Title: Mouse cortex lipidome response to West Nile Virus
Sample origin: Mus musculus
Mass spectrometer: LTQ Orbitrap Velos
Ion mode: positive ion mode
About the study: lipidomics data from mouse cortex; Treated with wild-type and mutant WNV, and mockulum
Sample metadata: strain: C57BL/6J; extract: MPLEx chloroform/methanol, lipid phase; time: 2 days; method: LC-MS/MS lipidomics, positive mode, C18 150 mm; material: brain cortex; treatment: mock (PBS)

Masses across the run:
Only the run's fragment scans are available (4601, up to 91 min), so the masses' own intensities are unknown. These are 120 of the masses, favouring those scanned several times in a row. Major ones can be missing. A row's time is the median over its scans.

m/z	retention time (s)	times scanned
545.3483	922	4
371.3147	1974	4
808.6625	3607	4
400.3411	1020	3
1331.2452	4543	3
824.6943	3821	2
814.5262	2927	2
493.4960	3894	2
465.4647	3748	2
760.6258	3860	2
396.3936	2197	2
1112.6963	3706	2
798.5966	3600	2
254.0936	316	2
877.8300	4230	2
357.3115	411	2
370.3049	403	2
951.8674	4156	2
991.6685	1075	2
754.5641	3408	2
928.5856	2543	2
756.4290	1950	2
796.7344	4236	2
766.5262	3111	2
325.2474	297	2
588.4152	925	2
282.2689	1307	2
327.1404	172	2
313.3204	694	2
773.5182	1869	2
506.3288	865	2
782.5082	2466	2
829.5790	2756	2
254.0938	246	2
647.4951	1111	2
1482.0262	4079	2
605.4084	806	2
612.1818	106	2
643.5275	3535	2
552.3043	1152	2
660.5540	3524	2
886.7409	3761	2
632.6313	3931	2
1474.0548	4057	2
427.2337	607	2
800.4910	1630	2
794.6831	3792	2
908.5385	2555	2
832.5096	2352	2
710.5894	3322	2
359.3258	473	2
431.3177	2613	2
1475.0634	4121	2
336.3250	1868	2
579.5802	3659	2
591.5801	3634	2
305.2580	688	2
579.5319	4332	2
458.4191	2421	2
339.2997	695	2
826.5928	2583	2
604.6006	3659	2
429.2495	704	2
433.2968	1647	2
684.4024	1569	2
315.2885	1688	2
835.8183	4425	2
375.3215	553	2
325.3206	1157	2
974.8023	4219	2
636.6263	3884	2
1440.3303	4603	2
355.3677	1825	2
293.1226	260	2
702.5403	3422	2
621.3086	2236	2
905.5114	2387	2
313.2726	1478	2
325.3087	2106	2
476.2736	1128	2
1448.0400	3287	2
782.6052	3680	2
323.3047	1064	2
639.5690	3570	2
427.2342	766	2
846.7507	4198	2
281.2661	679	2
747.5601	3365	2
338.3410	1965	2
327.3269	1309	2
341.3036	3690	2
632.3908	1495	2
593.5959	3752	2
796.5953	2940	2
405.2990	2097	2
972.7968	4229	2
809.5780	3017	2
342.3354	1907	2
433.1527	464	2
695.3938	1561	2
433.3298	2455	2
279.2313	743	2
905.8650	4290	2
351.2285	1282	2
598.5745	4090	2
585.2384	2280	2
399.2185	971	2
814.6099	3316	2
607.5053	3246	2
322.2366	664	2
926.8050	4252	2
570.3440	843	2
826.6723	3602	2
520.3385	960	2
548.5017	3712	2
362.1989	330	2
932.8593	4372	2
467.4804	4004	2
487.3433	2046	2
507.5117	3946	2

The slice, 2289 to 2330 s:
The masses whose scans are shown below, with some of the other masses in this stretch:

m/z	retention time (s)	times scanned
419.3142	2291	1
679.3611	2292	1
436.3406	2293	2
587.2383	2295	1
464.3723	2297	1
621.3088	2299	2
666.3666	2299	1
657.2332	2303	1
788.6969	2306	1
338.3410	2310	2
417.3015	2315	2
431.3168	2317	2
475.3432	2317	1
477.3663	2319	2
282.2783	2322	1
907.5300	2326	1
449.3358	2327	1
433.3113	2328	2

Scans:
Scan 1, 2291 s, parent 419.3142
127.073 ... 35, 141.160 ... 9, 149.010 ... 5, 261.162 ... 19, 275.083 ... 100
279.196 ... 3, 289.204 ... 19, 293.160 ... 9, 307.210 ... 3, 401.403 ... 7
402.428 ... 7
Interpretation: The ion is C26H43O4+. A better scan would help confirm this. Some main peaks are unassigned, so the spectrum may be mixed.

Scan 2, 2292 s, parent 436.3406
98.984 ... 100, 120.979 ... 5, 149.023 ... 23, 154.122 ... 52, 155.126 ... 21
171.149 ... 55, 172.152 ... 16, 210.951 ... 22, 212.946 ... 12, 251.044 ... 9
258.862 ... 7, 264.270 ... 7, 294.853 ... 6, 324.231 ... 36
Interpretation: Tentative composition C26H46NO4+. A better scan would help confirm this.

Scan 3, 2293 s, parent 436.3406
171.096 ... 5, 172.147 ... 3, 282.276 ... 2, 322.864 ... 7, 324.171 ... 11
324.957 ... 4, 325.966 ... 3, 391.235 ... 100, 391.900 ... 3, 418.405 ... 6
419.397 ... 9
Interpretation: Tentative composition C26H46NO4+. Some main peaks are unassigned, so the spectrum may be mixed.

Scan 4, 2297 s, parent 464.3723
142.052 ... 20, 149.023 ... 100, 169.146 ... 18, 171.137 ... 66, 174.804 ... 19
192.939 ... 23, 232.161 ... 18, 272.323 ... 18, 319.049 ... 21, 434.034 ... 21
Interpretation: Ion C28H50NO4+, likely [M+NH4]+ of C28H46O4; structure open. Confidence 0.70.
Peaks:
  149.023 C8H5O3+
  171.137 C10H19O2+

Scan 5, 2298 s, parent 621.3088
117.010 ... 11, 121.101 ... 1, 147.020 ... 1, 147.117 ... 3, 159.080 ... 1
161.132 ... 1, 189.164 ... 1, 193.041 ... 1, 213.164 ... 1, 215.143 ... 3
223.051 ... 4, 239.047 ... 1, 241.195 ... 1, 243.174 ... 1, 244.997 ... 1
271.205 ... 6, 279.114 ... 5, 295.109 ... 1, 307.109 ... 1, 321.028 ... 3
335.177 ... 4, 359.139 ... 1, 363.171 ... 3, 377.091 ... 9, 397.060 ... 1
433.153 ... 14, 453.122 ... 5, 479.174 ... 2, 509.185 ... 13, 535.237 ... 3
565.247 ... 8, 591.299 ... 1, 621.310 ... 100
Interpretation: Tentatively CC(C)(C)c1ccc(OP2OCC3(CO2)COP(=O)(Oc2ccc(C(C)(C)C)cc2C(C)(C)C)OC3)c(C(C)(C)C)c1 (C33H50O7P2, [M+H]+). Confidence 0.55.
Peaks:
  121.101 C9H13+
  147.020 C5H8O3P+
  147.117 C11H15+
  159.080 C11H11O+
  161.132 C12H17+
  189.164 C14H21+
  213.164 C16H21+
  215.143 C15H19O+
  223.051 C11H12O3P+
  239.047 C11H12O4P+
  241.195 C18H25+
  243.174 C17H23O+
  244.997 C5H11O7P2+
  271.205 C19H27O+
  279.114 C15H20O3P+
  295.109 C15H20O4P+
  307.109 C16H20O4P+
  321.028 C11H15O7P2+
  335.177 C19H28O3P+
  359.139 C13H29O7P2+
  363.171 C20H28O4P+
  377.091 C15H23O7P2+
  397.060 C17H19O7P2+
  433.153 C19H31O7P2+
  453.122 C21H27O7P2+
  479.174 C24H33O6P2+
  509.185 C25H35O7P2+
  535.237 C28H41O6P2+ (C5H10O lost)
  565.247 C29H43O7P2+ (C4H8 lost)
  591.299 C32H49O6P2+ (CH2O lost)
  621.310 C33H51O7P2+ (precursor)
Chance of each structure for C33H50O7P2 [M+H]+:
  CC(C)(C)c1ccc(OP2OCC3(CO2)COP(=O)(Oc2ccc(C(C)(C)C)cc2C(C)(C)C)OC3)c(C(C)(C)C)c1 (55%)
  something else (45%)

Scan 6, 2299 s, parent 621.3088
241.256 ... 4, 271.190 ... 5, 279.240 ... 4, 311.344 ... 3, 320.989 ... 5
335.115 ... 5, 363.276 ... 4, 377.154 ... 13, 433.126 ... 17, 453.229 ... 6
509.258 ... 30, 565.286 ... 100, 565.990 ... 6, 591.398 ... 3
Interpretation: The ion is C33H51O7P2+. A better scan would help confirm this.

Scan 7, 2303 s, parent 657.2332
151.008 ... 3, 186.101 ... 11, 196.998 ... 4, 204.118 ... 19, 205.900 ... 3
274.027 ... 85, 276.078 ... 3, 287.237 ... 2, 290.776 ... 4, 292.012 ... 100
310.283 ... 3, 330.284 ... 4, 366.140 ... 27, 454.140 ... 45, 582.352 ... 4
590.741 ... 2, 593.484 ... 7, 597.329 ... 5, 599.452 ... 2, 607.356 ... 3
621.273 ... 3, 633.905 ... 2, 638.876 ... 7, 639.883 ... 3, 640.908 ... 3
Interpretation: Tentative composition C25H41N2O18+. A better scan would help confirm this. Confidence 0.85.
Peaks:
  366.140 C14H24NO10+
  454.140 C13H28NO16+
Chance of each structure for C25H42N2O19 [M+H-H2O]+:
  6'-SLN, CC(=O)NC1C(O)OC(CO)C(OC2OC(COC3(C(=O)O)CC(O)C(NC(C)=O)C(C(O)C(O)CO)O3)C(O)C(O)C2O)C1O (6%)
  beta-Galp-(1->3)-[beta-Neup5Ac-(2->6)]-GalpNAc, CC(=O)NC1C(O)CC(OCC2OC(O)C(NC(C)=O)C(OC3OC(CO)C(O)C(O)C3O)C2O)(C(=O)O)OC1C(O)C(O)CO (5%)
  something else (89%)

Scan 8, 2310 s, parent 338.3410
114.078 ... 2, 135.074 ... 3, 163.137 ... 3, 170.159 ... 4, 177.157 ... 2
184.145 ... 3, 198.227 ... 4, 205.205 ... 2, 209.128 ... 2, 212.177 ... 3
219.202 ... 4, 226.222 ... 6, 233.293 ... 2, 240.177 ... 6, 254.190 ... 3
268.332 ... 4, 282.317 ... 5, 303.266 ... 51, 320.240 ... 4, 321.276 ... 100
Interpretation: The ion is C22H44NO+. A better scan would help confirm this. Some main peaks are unassigned, so the spectrum may be mixed.

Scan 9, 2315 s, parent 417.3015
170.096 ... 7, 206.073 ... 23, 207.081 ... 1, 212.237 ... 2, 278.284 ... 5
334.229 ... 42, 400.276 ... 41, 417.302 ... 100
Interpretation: Losses from the precursor: NH3 to 400.276. By mass alone: 170.096 C12H12N+. Formula candidates: C26H42ClN2+ 0.48. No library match.

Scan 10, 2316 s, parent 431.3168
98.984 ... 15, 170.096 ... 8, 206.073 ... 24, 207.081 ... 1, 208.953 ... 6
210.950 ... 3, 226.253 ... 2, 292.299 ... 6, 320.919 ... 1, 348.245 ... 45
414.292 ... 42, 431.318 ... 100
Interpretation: Losses from the precursor: NH3 to 414.292. By mass alone: 170.096 C12H12N+. Formula candidates: C27H44ClN2+ 0.34. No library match.

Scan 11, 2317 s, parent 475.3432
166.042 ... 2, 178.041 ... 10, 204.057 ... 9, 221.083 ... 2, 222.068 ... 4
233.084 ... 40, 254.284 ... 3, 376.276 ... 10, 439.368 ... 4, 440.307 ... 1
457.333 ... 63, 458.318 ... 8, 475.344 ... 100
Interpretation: Losses from the precursor: NH3 to 458.318, H2O to 457.333. Formula candidates: C29H48ClN2O+ 0.23. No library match.

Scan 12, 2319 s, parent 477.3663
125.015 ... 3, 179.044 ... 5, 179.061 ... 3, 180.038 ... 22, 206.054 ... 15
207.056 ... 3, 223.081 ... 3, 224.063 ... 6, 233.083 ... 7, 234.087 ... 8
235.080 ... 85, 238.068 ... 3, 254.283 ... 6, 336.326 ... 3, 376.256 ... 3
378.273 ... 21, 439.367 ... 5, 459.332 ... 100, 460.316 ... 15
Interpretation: Tentative composition C28H49N2O4+. A better scan would help confirm this.

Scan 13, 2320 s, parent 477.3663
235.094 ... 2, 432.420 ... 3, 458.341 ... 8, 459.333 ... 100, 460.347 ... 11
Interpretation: Tentative composition C28H49N2O4+. A better scan would help confirm this. Confidence 0.73.
Peaks:
  459.333 C28H45NO4+•

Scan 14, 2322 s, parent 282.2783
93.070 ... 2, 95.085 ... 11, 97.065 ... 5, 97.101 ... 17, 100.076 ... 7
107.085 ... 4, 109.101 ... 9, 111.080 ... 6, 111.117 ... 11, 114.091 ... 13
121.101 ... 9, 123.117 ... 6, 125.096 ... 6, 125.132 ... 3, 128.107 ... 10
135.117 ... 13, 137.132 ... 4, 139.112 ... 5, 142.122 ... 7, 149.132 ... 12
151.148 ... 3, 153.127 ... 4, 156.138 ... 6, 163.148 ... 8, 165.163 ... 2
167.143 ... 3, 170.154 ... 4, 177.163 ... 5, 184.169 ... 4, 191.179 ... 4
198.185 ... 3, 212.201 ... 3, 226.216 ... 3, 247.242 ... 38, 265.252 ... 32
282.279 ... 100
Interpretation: Tentatively the lipid FA 18:1 amide (C18H35NO, [M+H]+). Confidence 0.53.
Peaks:
  93.070 C7H9+
  95.085 C7H11+
  97.065 C6H9O+
  97.101 C7H13+
  100.076 C5H10NO+
  107.085 C8H11+
  109.101 C8H13+
  111.080 C7H11O+
  111.117 C8H15+
  114.091 C6H12NO+
  121.101 C9H13+
  123.117 C9H15+
  125.096 C8H13O+
  125.132 C9H17+
  128.107 C7H14NO+
  135.117 C10H15+
  137.132 C10H17+
  139.112 C9H15O+
  142.122 C8H16NO+
  149.132 C11H17+
  151.148 C11H19+
  153.127 C10H17O+
  156.138 C9H18NO+
  165.163 C12H21+
  167.143 C11H19O+
  170.154 C10H20NO+
  184.169 C11H22NO+ (C7H14 lost)
  198.185 C12H24NO+ (C6H12 lost)
  212.201 C13H26NO+ (C5H10 lost)
  226.216 C14H28NO+ (C4H8 lost)
  247.242 C18H31+ (H2O + NH3 lost)
  265.252 C18H33O+ (NH3 lost)
  282.279 C18H36NO+ (precursor)

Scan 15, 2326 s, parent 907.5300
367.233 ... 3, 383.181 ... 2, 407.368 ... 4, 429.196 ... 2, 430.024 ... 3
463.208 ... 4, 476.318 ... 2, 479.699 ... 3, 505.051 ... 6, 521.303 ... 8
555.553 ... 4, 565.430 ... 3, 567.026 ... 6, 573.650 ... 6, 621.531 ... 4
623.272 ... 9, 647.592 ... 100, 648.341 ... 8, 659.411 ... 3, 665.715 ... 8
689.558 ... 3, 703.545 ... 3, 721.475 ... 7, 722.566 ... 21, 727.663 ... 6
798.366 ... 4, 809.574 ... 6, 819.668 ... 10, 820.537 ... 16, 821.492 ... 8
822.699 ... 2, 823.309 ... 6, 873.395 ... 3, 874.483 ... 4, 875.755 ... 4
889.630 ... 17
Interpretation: Tentative composition C49H80O13P+. A better scan would help confirm this. Some main peaks are unassigned, so the spectrum may be mixed.

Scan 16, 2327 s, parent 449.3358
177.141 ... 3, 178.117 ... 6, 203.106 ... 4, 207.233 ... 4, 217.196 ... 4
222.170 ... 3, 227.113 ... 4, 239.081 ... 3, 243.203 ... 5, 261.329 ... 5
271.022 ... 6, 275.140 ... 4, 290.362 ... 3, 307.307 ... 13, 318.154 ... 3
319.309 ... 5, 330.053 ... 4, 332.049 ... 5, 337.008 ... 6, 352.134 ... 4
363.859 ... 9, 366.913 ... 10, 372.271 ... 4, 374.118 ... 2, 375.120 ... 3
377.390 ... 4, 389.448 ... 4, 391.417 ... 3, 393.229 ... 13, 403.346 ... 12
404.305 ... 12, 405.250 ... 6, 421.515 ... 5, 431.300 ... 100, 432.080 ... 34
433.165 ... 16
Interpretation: Tentative composition C26H45N2O4+. A better scan would help confirm this.

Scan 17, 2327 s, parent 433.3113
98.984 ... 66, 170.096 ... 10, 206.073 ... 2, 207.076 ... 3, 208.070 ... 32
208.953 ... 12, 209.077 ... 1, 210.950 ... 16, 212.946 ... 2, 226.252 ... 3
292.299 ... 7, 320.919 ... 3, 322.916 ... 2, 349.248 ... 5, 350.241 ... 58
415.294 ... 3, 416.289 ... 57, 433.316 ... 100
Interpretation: By mass alone: 170.096 C12H12N+. Formula candidates: C22H42N4NaO3+ 0.15. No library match.

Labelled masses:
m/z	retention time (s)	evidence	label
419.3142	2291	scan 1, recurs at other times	probably C26H43O4+ (the spectrum may be mixed) (perhaps background, or a peak's tail)
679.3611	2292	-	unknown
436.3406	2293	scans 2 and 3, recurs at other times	tentatively C26H46NO4+ (perhaps background, or a peak's tail)
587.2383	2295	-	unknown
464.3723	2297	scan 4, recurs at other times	probably C28H46O4 [M+NH4]+ (perhaps background, or a peak's tail)
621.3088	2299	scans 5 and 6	tentatively CC(C)(C)c1ccc(OP2OCC3(CO2)COP(=O)(Oc2ccc(C(C)(C)C)cc2C(C)(C)C)OC3)c(C(C)(C)C)c1, C33H50O7P2 [M+H]+, usually a lab contaminant
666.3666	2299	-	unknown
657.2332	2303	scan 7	tentatively C25H41N2O18+
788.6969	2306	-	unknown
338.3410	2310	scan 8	probably C22H44NO+ (the spectrum may be mixed)
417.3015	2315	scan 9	unknown
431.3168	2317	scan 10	unknown
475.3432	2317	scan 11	unknown
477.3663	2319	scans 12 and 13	tentatively C28H49N2O4+
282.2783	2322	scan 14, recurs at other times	tentatively FA 18:1 amide, C18H35NO [M+H]+, usually a lab contaminant (perhaps background, or a peak's tail)
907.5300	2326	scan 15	tentatively C49H80O13P+ (the spectrum may be mixed)
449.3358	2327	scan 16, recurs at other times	tentatively C26H45N2O4+ (perhaps background, or a peak's tail)
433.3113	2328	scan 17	unknown